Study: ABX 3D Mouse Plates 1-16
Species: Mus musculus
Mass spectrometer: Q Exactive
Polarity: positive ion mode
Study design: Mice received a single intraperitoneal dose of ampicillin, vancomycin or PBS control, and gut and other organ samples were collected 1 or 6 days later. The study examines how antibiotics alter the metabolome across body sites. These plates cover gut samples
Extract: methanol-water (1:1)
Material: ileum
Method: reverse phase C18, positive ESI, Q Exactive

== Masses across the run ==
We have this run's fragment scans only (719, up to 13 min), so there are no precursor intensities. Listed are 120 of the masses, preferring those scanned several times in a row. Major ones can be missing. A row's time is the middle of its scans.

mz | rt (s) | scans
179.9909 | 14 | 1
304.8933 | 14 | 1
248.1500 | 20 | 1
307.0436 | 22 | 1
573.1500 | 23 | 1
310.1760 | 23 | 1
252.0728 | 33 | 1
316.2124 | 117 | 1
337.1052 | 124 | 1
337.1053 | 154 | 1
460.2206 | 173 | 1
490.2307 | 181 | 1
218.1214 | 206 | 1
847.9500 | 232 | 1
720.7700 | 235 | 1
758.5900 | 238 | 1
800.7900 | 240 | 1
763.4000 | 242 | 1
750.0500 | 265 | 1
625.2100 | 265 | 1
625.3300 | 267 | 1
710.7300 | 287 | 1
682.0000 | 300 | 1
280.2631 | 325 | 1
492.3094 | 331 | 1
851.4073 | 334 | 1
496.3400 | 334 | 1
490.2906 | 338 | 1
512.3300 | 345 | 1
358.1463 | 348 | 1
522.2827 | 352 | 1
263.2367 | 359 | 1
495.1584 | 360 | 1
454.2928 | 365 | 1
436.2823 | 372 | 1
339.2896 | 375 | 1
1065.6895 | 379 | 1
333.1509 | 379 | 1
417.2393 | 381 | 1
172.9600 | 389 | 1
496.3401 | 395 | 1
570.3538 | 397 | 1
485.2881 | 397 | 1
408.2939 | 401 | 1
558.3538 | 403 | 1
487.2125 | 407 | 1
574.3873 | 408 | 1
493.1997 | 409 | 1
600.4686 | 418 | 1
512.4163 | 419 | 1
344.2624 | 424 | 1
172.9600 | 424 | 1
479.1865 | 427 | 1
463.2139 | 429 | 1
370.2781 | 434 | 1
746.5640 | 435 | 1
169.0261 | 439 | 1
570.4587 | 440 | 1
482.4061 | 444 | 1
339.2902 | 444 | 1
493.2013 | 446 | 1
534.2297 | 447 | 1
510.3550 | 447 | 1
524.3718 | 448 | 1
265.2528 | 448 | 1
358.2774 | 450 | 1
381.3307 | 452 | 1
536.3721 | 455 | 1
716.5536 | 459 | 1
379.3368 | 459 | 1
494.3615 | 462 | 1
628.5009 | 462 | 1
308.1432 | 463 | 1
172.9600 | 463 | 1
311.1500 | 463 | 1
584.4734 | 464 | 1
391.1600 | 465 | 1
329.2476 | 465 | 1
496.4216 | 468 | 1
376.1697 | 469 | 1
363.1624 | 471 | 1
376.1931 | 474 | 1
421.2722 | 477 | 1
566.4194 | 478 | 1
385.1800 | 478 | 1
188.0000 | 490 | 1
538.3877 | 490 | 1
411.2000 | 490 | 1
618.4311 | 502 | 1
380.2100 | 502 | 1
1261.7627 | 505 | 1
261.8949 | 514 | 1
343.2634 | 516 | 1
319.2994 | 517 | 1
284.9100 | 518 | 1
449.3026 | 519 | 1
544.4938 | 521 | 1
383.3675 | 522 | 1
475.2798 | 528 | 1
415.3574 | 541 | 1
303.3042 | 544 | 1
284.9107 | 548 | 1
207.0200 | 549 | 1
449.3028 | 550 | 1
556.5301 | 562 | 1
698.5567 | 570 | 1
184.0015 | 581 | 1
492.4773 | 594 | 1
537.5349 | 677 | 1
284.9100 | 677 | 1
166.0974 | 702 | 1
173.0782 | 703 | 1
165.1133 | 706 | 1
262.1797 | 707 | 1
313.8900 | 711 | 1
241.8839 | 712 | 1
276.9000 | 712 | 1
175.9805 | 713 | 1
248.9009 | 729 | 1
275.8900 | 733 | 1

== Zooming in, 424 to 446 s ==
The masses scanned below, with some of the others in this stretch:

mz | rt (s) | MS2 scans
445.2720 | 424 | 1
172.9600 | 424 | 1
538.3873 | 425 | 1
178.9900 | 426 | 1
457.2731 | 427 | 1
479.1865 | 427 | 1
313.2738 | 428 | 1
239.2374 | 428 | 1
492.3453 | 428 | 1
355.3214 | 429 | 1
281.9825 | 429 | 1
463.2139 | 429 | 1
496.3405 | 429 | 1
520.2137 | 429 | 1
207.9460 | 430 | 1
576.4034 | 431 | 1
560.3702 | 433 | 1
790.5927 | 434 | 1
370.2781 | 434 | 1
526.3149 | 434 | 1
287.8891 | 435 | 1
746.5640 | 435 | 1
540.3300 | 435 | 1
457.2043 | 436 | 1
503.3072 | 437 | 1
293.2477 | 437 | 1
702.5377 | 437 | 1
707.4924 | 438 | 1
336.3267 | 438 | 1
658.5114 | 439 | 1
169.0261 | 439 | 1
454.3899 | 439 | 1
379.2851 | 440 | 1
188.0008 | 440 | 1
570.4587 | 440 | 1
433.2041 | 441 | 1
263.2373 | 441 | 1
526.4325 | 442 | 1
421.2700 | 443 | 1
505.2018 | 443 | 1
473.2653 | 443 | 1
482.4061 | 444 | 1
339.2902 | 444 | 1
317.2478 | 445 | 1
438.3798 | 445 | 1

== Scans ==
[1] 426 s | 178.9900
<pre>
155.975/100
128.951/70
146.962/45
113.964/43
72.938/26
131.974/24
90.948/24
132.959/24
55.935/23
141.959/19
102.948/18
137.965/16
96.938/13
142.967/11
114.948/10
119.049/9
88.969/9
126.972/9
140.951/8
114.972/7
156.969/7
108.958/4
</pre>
Likely inorganic or metal-containing ion. Confidence 0.80.

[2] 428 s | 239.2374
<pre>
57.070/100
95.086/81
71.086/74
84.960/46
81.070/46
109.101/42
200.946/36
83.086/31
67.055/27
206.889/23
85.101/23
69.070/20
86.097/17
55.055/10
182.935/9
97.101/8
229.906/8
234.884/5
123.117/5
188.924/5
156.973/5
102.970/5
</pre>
By mass alone: 123.117 C9H15+, 109.101 C8H13+, 97.101 C7H13+, 95.086 C7H11+, 85.101 C6H13+, 83.086 C6H11+, 81.070 C6H9+, 71.086 C5H11+, 69.070 C5H9+, 67.055 C5H7+, 57.070 C4H9+, 55.055 C4H7+.

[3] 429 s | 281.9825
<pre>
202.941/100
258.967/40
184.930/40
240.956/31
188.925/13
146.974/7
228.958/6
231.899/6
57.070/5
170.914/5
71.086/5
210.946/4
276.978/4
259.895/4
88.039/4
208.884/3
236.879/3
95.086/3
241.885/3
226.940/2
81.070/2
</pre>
Likely inorganic or metal-containing ion. Confidence 0.65.

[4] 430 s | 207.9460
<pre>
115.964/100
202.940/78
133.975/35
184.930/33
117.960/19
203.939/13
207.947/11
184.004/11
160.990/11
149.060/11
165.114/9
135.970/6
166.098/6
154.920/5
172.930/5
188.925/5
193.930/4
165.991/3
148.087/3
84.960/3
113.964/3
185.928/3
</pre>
Likely inorganic or metal-containing ion. Confidence 0.65.

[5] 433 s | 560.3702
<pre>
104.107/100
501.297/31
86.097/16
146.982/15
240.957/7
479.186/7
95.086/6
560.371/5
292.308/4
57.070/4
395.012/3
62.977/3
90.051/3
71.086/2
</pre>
Likely the lipid LPC 19:0 (C27H56NO7P, [M+Na]+). Confidence 0.88.
Assigned peaks: 57.070 C4H9+; 86.097 C5H12N+; 95.086 C7H11+; 104.107 C5H14NO+; 146.982 C2H5NaO4P+; 501.297 C24H47NaO7P+ loss of C3H9N; 560.371 C27H56NNaO7P+ precursor

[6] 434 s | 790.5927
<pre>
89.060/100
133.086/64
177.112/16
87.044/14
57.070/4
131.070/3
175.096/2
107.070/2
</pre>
Tentative composition C39H84NO14+. Confidence 0.58.
Assigned peaks: 57.070 C4H9+; 87.044 C4H7O2+; 89.060 C4H9O2+; 133.086 C6H13O3+; 177.112 C8H17O4+
Chance of each structure for C39H80O14 [M+NH4]+: 47% CCCCCCCCCCCCCOCCOCCOCCOCCOCCOCCOCCOCCOCCOCCOCCOCCOCCO; 53% none of these

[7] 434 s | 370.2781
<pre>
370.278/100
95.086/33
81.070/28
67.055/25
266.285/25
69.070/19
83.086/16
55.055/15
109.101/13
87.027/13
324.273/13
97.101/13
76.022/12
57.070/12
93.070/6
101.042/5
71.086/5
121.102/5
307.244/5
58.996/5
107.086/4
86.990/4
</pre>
Tentative composition C21H40NO2S+. Confidence 0.66.
Assigned peaks: 55.055 C4H7+; 57.070 C4H9+; 58.996 C2H3S+; 67.055 C5H7+; 69.070 C5H9+; 71.086 C5H11+; 76.022 C2H6NS+; 81.070 C6H9+; 83.086 C6H11+; 86.990 C3H3OS+; 87.027 C4H7S+; 93.070 C7H9+; 95.086 C7H11+; 97.101 C7H13+; 101.042 C5H9S+; 107.086 C8H11+; 109.101 C8H13+; 121.102 C9H13+; 266.285 C18H36N+; 324.273 C20H38NS+ loss of CH2O2; 370.278 C21H40NO2S+ precursor
Chance of each structure for C21H39NO2S [M+H]+: 16% CCCCCCCCC=CCCCCCCCC1NC(C(=O)O)CS1 (in silico); 84% none of these

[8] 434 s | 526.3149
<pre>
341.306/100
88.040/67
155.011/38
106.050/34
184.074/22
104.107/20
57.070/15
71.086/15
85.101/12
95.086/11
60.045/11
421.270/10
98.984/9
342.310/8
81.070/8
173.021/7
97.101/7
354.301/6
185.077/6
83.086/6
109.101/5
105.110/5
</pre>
Tentatively the lipid LPS 18:0 (C24H48NO9P, [M+H]+). Confidence 0.92.
Assigned peaks: 57.070 C4H9+; 60.045 C2H6NO+; 71.086 C5H11+; 81.070 C6H9+; 83.086 C6H11+; 85.101 C6H13+; 88.040 C3H6NO2+; 95.086 C7H11+; 97.101 C7H13+; 98.984 H4O4P+; 104.107 C5H14NO+; 106.050 C3H8NO3+; 109.101 C8H13+; 155.011 C3H8O5P+; 173.021 C3H10O6P+; 184.074 C5H15NO4P+; 341.306 C21H41O3+; 354.301 C21H40NO3+; 421.270 C21H42O6P+

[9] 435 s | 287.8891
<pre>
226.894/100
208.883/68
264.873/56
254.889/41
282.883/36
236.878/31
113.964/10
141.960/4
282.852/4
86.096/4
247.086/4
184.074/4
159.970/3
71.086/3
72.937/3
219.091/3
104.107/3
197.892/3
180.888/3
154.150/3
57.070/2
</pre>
Likely inorganic or metal-containing ion. Confidence 0.80.

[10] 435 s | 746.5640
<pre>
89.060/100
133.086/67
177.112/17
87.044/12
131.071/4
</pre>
Ion C37H80NO13+, likely [M+NH4]+ of C37H76O13; structure open. Confidence 0.89.
Assigned peaks: 87.044 C4H7O2+; 89.060 C4H9O2+; 133.086 C6H13O3+; 177.112 C8H17O4+
Chance of each structure for C37H76O13 [M+NH4]+: 46% CCCCCCCCCCCCCOCCOCCOCCOCCOCCOCCOCCOCCOCCOCCOCCOCCO; 4% CC(C)CCCCCCCCCCOCCOCCOCCOCCOCCOCCOCCOCCOCCOCCOCCOCCO; 50% none of these

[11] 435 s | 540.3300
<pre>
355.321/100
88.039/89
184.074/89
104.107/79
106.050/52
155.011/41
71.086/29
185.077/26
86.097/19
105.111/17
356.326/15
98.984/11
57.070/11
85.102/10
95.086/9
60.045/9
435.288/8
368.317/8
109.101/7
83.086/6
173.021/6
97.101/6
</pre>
Tentatively the lipid LPS 19:0 (C25H50NO9P, [M+H]+). Confidence 0.67.
Assigned peaks: 57.070 C4H9+; 60.045 C2H6NO+; 71.086 C5H11+; 83.086 C6H11+; 85.102 C6H13+; 86.097 C5H12N+; 88.039 C3H6NO2+; 95.086 C7H11+; 97.101 C7H13+; 98.984 H4O4P+; 104.107 C5H14NO+; 106.050 C3H8NO3+; 109.101 C8H13+; 155.011 C3H8O5P+; 173.021 C3H10O6P+; 184.074 C5H15NO4P+; 355.321 C22H43O3+; 368.317 C22H42NO3+; 435.288 C22H44O6P+

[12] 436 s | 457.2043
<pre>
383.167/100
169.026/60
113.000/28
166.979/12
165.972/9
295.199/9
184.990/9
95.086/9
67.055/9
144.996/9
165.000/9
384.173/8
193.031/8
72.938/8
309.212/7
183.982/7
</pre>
By mass alone: 95.086 C7H11+, 67.055 C5H7+.

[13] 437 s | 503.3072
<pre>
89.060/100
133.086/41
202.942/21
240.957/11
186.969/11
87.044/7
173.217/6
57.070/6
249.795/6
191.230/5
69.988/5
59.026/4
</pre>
[M+H]+ of C22H46O12, probably undecaethylene glycol, OCCOCCOCCOCCOCCOCCOCCOCCOCCOCCOCCO. A better scan would help confirm this. Confidence 0.90.
Assigned peaks: 57.070 C4H9+; 87.044 C4H7O2+; 89.060 C4H9O2+ (*CCOCCO); 133.086 C6H13O3+ (*CCOCCOCCO)
Chance of each structure for C22H46O12 [M+H]+: 90% undecaethylene glycol, OCCOCCOCCOCCOCCOCCOCCOCCOCCOCCOCCO; 10% none of these

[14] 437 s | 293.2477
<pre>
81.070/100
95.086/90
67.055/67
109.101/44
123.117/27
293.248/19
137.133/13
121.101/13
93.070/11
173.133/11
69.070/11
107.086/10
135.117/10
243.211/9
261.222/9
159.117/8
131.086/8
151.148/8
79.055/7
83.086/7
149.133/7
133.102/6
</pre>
Tentatively the lipid FA 18:3 methyl ester (C19H32O2, [M+H]+). Confidence 0.59.
Assigned peaks: 67.055 C5H7+; 69.070 C5H9+; 79.055 C6H7+; 81.070 C6H9+; 83.086 C6H11+; 93.070 C7H9+; 95.086 C7H11+; 107.086 C8H11+; 109.101 C8H13+; 121.101 C9H13+; 123.117 C9H15+; 131.086 C10H11+; 133.102 C10H13+; 135.117 C10H15+; 137.133 C10H17+; 149.133 C11H17+; 151.148 C11H19+; 159.117 C12H15+; 243.211 C18H27+; 261.222 C18H29O+ loss of CH4O; 293.248 C19H33O2+ precursor

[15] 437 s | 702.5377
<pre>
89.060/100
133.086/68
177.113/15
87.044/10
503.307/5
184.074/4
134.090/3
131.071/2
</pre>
Tentative composition C35H76NO12+. Confidence 0.58.
Assigned peaks: 87.044 C4H7O2+; 89.060 C4H9O2+; 133.086 C6H13O3+; 177.113 C8H17O4+; 503.307 C22H47O12+
Chance of each structure for C35H72O12 [M+NH4]+: 41% CCCCCCCCCCCCCOCCOCCOCCOCCOCCOCCOCCOCCOCCOCCOCCO; 59% none of these

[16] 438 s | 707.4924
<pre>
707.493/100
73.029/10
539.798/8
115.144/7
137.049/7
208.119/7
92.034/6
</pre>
Ion formula C35H72NaO12+; adduct and structure open. This ion alone may not settle the call.

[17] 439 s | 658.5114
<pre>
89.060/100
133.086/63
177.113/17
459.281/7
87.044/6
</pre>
Ion C33H72NO11+, likely [M+NH4]+ of C33H68O11; structure open. Confidence 0.78.
Assigned peaks: 87.044 C4H7O2+; 89.060 C4H9O2+; 133.086 C6H13O3+; 177.113 C8H17O4+; 459.281 C20H43O11+
Chance of each structure for C33H68O11 [M+NH4]+: 23% C13-Alcohol-10-ethoxylate, CCCCCCCCCCCCCOCCOCCOCCOCCOCCOCCOCCOCCOCCOCCO; 20% CCCCCCCCCCCC(C)OCCOCCOCCOCCOCCOCCOCCOCCOCCOCCO; 5% CC(C)CCCCCCCCCCOCCOCCOCCOCCOCCOCCOCCOCCOCCOCCO; 52% none of these

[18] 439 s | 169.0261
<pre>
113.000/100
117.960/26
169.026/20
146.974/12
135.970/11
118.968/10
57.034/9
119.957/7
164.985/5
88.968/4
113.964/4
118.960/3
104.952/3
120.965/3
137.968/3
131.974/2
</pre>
Ion C4H10O5P+, likely [M+H]+ of C4H9O5P; structure open. A better scan would help confirm this. Confidence 0.84.
Assigned peaks: 57.034 C3H5O+; 113.000 CH6O4P+ loss of C3H4O; 169.026 C4H10O5P+ precursor
Chance of each structure for C4H9O5P [M+H]+: 12% methyl oxiran-2-ylmethyl hydrogen phosphate, COP(=O)(O)OCC1CO1; 3% COP1(=O)OCC(O)CO1; 85% none of these

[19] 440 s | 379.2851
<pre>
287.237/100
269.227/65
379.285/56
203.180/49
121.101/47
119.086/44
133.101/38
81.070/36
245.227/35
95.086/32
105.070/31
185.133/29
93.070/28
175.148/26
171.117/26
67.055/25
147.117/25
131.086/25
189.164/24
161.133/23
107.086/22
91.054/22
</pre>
Ion C23H39O4+, likely [M+H]+ of C23H38O4; structure open. Confidence 0.99. Class: Glycerolipids.
Assigned peaks: 67.055 C5H7+; 81.070 C6H9+; 91.054 C7H7+; 93.070 C7H9+; 95.086 C7H11+; 105.070 C8H9+; 107.086 C8H11+; 119.086 C9H11+; 121.101 C9H13+; 131.086 C10H11+; 133.101 C10H13+; 147.117 C11H15+; 161.133 C12H17+; 171.117 C13H15+; 175.148 C13H19+; 185.133 C14H17+; 189.164 C14H21+; 203.180 C15H23+; 245.227 C18H29+; 269.227 C20H29+; 287.237 C20H31O+ loss of C3H8O3; 379.285 C23H39O4+ precursor

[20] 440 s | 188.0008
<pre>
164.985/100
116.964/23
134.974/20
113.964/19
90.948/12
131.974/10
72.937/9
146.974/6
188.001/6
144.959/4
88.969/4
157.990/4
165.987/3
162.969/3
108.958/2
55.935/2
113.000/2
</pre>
Likely inorganic or metal-containing ion. Confidence 0.80.

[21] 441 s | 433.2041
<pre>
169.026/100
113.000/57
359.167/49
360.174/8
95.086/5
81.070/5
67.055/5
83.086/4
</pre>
Tentative formulas, best first: C18H34NaO10+ 0.67. If right, neutral C18H34O10, [M+Na]+. Assuming C18H34NaO10+: assigned ions: 359.167 C15H28NaO8+, 95.086 C7H11+, 83.086 C6H11+, 81.070 C6H9+, 67.055 C5H7+.

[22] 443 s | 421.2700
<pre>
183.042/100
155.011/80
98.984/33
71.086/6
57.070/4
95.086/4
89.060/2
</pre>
Tentative composition C21H42O6P+. Confidence 0.58.
Assigned peaks: 57.070 C4H9+; 71.086 C5H11+; 98.984 H4O4P+; 155.011 C3H8O5P+; 183.042 C5H12O5P+

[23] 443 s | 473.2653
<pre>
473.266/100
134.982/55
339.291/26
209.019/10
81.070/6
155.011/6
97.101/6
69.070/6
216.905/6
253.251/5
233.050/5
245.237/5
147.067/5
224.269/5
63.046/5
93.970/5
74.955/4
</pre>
[M+Na]+ of C22H43O7P; a weak lead is CCCCCCCCC=CCCCCCCCC(=O)OCC(O)COP(=O)(O)OC or something close to it. Confidence 0.51.
Assigned peaks: 69.070 C5H9+; 81.070 C6H9+; 97.101 C7H13+; 134.982 CH5NaO4P+; 209.019 C4H11NaO6P+; 339.291 C21H39O3+; 473.266 C22H43NaO7P+ precursor

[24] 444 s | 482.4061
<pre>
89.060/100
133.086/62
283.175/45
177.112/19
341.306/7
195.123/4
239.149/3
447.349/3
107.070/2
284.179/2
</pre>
Ion C25H56NO7+, likely [M+NH4]+ of C25H52O7; structure open. Confidence 0.88.
Assigned peaks: 283.175 C12H27O7+
Chance of each structure for C25H52O7 [M+NH4]+: 27% CCCCCCCCCCCCCOCCOCCOCCOCCOCCOCCO; 8% CCCCCCCCCCCC(C)OCCOCCOCCOCCOCCOCCO (in silico); 65% none of these

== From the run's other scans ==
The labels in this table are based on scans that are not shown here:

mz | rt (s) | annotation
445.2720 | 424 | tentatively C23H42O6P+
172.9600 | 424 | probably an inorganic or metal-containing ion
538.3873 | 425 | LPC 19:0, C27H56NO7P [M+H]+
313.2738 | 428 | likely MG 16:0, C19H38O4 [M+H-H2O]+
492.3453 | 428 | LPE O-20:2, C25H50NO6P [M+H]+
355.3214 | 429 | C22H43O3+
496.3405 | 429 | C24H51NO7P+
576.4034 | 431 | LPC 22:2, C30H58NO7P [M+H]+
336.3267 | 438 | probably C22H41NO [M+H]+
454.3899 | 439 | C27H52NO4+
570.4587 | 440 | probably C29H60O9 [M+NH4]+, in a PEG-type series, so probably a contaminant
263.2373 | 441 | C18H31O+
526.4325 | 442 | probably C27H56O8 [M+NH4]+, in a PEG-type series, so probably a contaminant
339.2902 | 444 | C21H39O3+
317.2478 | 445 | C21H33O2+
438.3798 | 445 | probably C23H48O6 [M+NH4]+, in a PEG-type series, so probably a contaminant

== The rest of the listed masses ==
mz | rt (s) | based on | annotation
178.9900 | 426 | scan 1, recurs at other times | probably an inorganic or metal-containing ion (perhaps background, or a peak's tail)
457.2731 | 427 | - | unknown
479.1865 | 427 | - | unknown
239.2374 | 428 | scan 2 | unknown
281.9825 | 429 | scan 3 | probably an inorganic or metal-containing ion
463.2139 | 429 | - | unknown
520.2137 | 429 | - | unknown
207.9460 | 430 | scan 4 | probably an inorganic or metal-containing ion
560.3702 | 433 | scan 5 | likely LPC 19:0, C27H56NO7P [M+Na]+
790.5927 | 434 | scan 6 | tentatively C39H84NO14+
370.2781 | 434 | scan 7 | tentatively C21H40NO2S+
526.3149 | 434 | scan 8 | tentatively LPS 18:0, C24H48NO9P [M+H]+
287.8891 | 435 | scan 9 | probably an inorganic or metal-containing ion
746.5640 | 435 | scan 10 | probably C37H76O13 [M+NH4]+
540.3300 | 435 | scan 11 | tentatively LPS 19:0, C25H50NO9P [M+H]+
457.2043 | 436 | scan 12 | unknown
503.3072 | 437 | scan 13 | likely undecaethylene glycol, C22H46O12 [M+H]+, usually a lab contaminant
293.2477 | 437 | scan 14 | tentatively FA 18:3 methyl ester, C19H32O2 [M+H]+
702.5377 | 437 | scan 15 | tentatively C35H76NO12+
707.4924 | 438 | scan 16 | probably C35H72NaO12+
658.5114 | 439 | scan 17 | probably C33H68O11 [M+NH4]+
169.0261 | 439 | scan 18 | probably C4H9O5P [M+H]+
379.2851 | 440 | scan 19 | probably C23H38O4 [M+H]+
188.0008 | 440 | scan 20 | probably an inorganic or metal-containing ion
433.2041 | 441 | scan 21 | unknown
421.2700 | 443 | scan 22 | tentatively C21H42O6P+
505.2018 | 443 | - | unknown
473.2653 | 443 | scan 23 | tentatively CCCCCCCCC=CCCCCCCCC(=O)OCC(O)COP(=O)(O)OC or an isomer, C22H43O7P [M+Na]+
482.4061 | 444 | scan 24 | probably C25H52O7 [M+NH4]+, in a PEG-type series, so probably a contaminant